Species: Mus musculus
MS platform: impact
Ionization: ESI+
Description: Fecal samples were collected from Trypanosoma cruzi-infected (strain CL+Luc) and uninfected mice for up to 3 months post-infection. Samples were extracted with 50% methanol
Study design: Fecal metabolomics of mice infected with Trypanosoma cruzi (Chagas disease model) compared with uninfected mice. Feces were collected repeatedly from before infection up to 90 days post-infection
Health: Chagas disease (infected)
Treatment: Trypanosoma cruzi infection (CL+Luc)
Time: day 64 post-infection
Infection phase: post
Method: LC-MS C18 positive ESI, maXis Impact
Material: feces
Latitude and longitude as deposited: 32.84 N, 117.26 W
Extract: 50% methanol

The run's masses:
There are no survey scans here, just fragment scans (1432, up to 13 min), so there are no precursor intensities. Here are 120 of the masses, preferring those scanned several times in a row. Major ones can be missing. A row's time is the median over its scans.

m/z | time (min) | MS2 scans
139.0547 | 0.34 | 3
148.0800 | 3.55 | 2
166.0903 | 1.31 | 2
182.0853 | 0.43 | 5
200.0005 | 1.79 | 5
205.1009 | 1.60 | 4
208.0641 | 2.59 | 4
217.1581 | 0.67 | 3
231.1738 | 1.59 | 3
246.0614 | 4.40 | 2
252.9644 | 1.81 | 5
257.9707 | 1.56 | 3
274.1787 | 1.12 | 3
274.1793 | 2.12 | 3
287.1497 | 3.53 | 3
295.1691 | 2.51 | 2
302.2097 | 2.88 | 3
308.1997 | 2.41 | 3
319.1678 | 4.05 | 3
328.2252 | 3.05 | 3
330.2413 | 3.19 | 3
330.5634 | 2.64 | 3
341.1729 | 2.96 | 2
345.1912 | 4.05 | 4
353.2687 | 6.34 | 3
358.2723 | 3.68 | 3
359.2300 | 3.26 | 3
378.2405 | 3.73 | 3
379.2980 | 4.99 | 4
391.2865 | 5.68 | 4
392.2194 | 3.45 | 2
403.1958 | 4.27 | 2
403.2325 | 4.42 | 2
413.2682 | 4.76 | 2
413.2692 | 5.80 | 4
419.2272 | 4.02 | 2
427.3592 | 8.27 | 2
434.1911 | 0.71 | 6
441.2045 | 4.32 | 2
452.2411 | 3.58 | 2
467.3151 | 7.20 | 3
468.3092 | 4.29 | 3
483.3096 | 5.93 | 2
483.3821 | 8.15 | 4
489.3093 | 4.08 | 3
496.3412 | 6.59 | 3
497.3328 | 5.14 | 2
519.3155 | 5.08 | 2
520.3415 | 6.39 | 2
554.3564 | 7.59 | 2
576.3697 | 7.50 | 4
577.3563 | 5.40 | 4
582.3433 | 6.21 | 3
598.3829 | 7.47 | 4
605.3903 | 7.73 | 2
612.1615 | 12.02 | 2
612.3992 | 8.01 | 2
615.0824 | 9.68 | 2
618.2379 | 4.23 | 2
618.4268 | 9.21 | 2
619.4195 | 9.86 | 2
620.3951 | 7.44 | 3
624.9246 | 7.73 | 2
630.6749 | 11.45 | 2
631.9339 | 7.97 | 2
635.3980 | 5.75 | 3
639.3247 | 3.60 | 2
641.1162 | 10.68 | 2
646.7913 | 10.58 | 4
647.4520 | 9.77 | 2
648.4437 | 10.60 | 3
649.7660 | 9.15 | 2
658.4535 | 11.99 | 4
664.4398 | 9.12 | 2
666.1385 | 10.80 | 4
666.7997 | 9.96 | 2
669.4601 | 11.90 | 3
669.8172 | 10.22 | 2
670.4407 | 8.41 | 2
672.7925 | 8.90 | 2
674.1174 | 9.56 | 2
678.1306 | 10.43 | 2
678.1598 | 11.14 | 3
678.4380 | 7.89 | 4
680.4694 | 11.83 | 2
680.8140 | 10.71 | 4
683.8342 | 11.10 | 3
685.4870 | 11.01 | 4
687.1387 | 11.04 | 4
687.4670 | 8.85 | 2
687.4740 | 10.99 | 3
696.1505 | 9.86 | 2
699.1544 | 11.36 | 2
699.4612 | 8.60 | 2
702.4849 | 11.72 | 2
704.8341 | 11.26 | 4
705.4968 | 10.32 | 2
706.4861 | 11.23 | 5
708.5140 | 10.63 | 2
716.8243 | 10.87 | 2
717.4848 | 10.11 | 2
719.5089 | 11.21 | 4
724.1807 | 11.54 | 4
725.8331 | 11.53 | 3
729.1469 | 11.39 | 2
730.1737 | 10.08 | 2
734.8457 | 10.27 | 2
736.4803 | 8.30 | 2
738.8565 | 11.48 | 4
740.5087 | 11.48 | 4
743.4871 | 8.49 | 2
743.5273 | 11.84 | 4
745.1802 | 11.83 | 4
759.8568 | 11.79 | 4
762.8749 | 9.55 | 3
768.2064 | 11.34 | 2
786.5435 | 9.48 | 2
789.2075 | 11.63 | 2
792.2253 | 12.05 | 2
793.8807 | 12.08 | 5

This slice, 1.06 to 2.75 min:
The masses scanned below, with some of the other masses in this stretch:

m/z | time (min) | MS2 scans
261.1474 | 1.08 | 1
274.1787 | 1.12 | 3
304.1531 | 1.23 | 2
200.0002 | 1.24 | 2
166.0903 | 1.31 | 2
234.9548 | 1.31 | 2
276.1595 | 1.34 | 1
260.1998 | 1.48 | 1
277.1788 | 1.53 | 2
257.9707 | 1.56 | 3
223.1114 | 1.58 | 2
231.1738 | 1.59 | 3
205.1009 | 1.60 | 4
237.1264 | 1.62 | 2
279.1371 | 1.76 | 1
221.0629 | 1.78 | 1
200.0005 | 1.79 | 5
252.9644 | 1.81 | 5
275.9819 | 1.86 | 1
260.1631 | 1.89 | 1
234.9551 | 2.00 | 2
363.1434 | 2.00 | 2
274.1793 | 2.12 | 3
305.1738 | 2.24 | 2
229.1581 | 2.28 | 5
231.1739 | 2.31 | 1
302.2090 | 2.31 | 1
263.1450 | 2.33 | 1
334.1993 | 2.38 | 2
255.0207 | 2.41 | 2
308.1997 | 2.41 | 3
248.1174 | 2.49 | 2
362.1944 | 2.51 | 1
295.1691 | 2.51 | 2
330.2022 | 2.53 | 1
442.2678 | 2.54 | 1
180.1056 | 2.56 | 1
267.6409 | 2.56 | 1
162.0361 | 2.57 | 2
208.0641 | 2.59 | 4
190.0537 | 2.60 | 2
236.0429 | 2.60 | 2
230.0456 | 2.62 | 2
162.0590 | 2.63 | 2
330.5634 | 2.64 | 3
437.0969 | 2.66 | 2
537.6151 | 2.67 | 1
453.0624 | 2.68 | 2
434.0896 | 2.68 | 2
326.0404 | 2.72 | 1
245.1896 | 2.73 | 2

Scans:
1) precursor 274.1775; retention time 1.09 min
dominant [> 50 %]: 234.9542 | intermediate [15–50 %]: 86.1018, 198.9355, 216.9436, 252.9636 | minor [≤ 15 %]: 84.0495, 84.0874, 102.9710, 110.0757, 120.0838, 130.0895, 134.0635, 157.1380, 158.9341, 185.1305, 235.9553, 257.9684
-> Best ion formula, uncertain: C12H24N3O4+. This ion alone may not settle the call. Much of the strong signal is not assigned to this ion.

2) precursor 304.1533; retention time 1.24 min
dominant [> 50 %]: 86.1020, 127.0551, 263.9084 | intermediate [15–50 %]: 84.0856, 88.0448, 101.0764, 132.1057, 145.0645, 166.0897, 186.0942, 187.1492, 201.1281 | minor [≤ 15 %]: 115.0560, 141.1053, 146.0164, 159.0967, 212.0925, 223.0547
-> Unassigned.

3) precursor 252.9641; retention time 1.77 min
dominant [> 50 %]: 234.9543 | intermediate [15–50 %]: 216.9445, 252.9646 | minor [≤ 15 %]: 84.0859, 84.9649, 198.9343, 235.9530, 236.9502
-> Reads as inorganic or metal-containing ion.

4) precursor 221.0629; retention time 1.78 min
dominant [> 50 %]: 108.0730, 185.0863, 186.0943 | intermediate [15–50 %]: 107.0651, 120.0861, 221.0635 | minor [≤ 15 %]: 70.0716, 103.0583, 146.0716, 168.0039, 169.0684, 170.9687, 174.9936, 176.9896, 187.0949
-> Best ion formula, uncertain: C9H15Cl2N2+. This scan alone may not settle the call.
Assigned peaks: 221.0635: precursor | 185.0863: C9H14ClN2+ (HCl lost)

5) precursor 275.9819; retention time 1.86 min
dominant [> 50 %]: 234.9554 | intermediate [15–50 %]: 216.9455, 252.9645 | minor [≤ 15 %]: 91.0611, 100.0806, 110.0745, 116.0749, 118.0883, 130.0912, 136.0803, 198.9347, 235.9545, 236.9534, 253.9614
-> Reads as inorganic or metal-containing ion.

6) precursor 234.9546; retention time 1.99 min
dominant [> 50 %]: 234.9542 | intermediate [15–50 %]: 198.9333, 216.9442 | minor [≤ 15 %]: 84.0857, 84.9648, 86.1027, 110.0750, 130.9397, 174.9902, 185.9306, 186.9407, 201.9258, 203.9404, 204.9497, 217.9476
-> Reads as inorganic or metal-containing ion.

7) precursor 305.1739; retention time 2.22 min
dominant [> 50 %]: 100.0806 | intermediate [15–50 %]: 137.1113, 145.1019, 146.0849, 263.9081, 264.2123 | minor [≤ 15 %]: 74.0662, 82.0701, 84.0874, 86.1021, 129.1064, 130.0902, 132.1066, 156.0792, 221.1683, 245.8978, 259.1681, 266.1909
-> Best ion formula, uncertain: C13H25N2O6+. This scan alone may not settle the call. Much of the strong signal is not assigned to this ion.

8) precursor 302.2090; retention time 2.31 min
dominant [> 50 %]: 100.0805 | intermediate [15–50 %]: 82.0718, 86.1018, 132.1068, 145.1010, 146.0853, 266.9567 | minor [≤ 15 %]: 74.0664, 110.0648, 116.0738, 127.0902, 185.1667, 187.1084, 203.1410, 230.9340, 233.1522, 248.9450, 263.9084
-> Best ion formula, uncertain: C14H28N3O4+. This ion alone may not settle the call. Much of the strong signal is not assigned to this ion.

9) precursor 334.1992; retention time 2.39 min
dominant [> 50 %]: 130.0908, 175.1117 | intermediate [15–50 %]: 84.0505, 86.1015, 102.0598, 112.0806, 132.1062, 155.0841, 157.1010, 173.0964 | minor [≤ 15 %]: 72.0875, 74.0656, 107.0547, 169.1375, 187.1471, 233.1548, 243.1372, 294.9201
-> Losses from the precursor: C3H9NO2 to 243.1372.

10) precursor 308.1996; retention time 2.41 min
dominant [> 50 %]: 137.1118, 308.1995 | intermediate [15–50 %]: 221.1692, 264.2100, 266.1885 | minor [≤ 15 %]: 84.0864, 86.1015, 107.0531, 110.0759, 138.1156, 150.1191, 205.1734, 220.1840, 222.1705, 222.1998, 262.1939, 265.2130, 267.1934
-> Best ion formula, uncertain: C16H26N3O3+. This scan alone may not settle the call.

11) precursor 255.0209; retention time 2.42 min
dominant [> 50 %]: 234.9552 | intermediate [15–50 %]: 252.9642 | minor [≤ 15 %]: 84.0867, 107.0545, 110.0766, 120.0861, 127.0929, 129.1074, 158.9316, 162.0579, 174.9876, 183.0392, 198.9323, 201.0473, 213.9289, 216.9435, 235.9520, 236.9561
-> Reads as inorganic or metal-containing ion.

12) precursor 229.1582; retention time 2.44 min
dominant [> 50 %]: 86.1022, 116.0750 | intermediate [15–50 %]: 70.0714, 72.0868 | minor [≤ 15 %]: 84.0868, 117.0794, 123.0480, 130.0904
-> Best ion formula, uncertain: C16H21O+. Possibly formed in the source. Much of the strong signal is not assigned to this ion.

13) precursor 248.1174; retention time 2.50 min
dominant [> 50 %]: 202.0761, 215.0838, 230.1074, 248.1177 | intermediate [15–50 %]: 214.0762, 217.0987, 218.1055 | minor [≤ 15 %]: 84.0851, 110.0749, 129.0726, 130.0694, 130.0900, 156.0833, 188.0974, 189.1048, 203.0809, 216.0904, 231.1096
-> Losses from the precursor: H2O to 230.1074, CH4O to 216.0904, C2H6O to 202.0761.

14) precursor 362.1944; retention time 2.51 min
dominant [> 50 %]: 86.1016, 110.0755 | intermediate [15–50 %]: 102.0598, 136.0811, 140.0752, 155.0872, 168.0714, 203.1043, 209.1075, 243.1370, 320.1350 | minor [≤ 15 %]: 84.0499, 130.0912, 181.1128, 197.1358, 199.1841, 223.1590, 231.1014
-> Ion formula C15H28N3O7+; adduct and structure open. This scan alone may not settle the call. Much of the strong signal is not assigned to this ion.

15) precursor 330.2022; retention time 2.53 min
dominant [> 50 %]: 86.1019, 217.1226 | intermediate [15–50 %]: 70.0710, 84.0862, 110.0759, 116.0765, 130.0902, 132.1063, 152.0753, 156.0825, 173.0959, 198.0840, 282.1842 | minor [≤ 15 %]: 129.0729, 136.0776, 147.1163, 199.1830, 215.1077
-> Ion C15H28N3O5+, likely [M+H]+ of C15H27N3O5; structure open. Much of the strong signal is not assigned to this ion.

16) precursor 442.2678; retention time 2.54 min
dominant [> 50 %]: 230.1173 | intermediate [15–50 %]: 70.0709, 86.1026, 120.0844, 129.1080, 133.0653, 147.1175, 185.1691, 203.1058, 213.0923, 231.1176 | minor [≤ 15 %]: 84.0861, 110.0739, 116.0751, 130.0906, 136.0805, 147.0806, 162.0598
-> Ion C20H36N5O6+, likely [M+H]+ of C20H35N5O6; structure open. This scan alone may not settle the call.
Assigned peaks: 213.0923: C14H13O2+ | 147.1175: C11H15+ | 147.0806: C10H11O+ | 133.0653: C9H9O+

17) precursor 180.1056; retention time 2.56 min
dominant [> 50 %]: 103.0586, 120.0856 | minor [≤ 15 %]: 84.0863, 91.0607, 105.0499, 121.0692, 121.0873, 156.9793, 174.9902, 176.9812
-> Formula candidates: C7H18NO2S+, score 0.32. Losses from the precursor: C2H4O2 to 120.0856.

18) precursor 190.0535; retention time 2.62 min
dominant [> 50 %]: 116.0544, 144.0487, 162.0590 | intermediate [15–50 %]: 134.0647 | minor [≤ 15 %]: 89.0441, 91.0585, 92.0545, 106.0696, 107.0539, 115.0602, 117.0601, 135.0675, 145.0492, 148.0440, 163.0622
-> Reads as metal adduct ion.

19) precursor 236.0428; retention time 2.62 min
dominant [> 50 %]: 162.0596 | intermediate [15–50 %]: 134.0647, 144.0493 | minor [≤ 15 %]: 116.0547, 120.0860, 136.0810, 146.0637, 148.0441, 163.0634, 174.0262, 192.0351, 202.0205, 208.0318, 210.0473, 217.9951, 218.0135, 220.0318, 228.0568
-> Formula candidates: C8H14NO3S2+, score 0.17.

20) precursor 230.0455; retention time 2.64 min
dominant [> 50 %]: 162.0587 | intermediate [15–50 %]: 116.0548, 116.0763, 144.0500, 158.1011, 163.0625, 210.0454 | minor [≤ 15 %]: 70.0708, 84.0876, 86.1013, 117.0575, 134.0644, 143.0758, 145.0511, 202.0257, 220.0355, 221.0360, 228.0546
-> Ion C7H13NNaO4S+, likely [M+Na]+ of C7H13NO4S; structure open. This ion alone may not settle the call.
Assigned peaks: 162.0587: C6H12NO2S+ (CHNaO2 lost) | 145.0511: C6H9O4+ (CH4NNaS lost) | 144.0500: C6H10NOS+ (CH3NaO3 lost) | 134.0644: C5H12NOS+ (C2HNaO3 lost) | 116.0548: C5H10NS+

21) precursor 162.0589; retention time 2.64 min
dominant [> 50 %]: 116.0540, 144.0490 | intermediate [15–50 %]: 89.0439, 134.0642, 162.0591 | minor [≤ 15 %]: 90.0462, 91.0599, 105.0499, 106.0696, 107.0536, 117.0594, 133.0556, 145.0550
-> Ion C6H12NO2S+, likely [M+H]+ of C6H11NO2S; structure open. This scan alone may not settle the call.
Assigned peaks: 162.0591: precursor | 144.0490: C6H10NOS+ (H2O lost) | 134.0642: C5H12NOS+ (CO lost) | 116.0540: C5H10NS+ (CH2O2 lost) | 107.0536: C4H11OS+ (C2HNO lost) | 106.0696: C4H12NS+ (C2O2 lost)

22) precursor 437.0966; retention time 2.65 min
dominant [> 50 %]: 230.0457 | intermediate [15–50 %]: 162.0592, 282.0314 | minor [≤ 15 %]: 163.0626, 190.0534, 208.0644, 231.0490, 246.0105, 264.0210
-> Best ion formula, uncertain: C20H18N2NaO8+.

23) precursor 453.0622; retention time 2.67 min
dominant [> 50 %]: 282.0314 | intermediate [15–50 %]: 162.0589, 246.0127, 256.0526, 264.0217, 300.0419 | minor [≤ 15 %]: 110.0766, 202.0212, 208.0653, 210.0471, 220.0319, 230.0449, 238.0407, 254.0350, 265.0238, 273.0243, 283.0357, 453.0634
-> Formula candidates: C18H17N2O10S+, score 0.24.

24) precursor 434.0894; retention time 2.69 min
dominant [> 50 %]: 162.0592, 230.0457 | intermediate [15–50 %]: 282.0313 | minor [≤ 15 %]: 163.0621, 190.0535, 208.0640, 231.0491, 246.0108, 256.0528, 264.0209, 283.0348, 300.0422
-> Formula candidates: C15H20N3O10S+, score 0.27.

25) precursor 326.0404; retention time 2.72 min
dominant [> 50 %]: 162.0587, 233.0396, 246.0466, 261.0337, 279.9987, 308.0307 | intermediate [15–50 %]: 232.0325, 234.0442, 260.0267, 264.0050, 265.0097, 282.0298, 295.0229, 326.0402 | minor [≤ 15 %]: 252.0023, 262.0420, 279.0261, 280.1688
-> Likely Urothion, CSc1c(C(O)CO)sc2nc3nc(N)[nH]c(=O)c3nc12 (C11H11N5O3S2, [M+H]+).
Ranked candidates for C11H11N5O3S2 [M+H]+: Urothion, CSc1c(C(O)CO)sc2nc3nc(N)[nH]c(=O)c3nc12, p=79% | none of these, p=21%
Assigned peaks: 326.0402: precursor | 308.0307: C11H10N5O2S2+ (H2O lost) | 279.9987: C9H6N5O2S2+ (C2H6O lost) | 252.0023: C8H6N5OS2+ (C3H6O2 lost) | 246.0466: C10H8N5OS+ (CH4O2S lost)

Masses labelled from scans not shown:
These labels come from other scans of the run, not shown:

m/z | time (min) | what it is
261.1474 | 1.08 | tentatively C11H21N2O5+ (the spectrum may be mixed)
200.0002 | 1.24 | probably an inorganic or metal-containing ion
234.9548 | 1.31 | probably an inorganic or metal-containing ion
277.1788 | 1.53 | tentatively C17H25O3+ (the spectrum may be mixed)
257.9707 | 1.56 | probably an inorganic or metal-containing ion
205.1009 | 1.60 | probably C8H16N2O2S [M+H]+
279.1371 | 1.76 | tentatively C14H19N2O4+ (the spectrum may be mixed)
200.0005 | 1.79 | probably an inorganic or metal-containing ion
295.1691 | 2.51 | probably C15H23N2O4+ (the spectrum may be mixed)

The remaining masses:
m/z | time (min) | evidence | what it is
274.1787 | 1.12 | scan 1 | tentatively C12H24N3O4+ (the spectrum may be mixed)
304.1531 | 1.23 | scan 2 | unknown
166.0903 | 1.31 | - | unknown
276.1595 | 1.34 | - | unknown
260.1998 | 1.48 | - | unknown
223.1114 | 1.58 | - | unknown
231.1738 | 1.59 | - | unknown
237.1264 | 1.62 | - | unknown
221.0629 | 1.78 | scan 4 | tentatively C9H15Cl2N2+
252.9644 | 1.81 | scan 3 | probably an inorganic or metal-containing ion
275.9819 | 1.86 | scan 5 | probably an inorganic or metal-containing ion
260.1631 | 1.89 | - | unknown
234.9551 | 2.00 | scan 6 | probably an inorganic or metal-containing ion
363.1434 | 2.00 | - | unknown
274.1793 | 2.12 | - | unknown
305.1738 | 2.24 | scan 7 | tentatively C13H25N2O6+ (the spectrum may be mixed)
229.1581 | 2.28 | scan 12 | tentatively C16H21O+ (the spectrum may be mixed)
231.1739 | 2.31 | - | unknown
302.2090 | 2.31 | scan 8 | tentatively C14H28N3O4+ (the spectrum may be mixed)
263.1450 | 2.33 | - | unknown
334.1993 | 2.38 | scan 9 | unknown
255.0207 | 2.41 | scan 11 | probably an inorganic or metal-containing ion
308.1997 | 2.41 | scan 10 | tentatively C16H26N3O3+
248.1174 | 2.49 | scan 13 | unknown
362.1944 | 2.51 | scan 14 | probably C15H28N3O7+ (the spectrum may be mixed)
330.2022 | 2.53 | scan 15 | probably C15H27N3O5 [M+H]+ (the spectrum may be mixed)
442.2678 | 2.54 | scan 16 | probably C20H35N5O6 [M+H]+
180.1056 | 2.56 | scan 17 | unknown
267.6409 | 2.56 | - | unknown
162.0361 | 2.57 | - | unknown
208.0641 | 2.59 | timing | probably [M+H]+ of the molecule that gives 230.0456 (C7H13NO4S)
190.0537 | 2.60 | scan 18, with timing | probably [M+H-H2O]+ of the molecule that gives 230.0456 (C7H13NO4S)
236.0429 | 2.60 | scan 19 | unknown
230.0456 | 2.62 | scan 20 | probably C7H13NO4S [M+Na]+
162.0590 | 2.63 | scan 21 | probably C6H11NO2S [M+H]+
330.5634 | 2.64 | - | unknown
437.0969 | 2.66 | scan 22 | tentatively C20H18N2NaO8+
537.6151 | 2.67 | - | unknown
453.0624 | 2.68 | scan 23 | unknown
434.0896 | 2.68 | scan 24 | unknown
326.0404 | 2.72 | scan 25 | likely Urothion, C11H11N5O3S2 [M+H]+
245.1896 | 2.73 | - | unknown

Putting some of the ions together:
- At 2.62 min, 3 masses probably come from one molecule, C7H13NO4S: 230.0456 [M+Na]+, 208.0641 [M+H]+ and 190.0537 [M+H-H2O]+.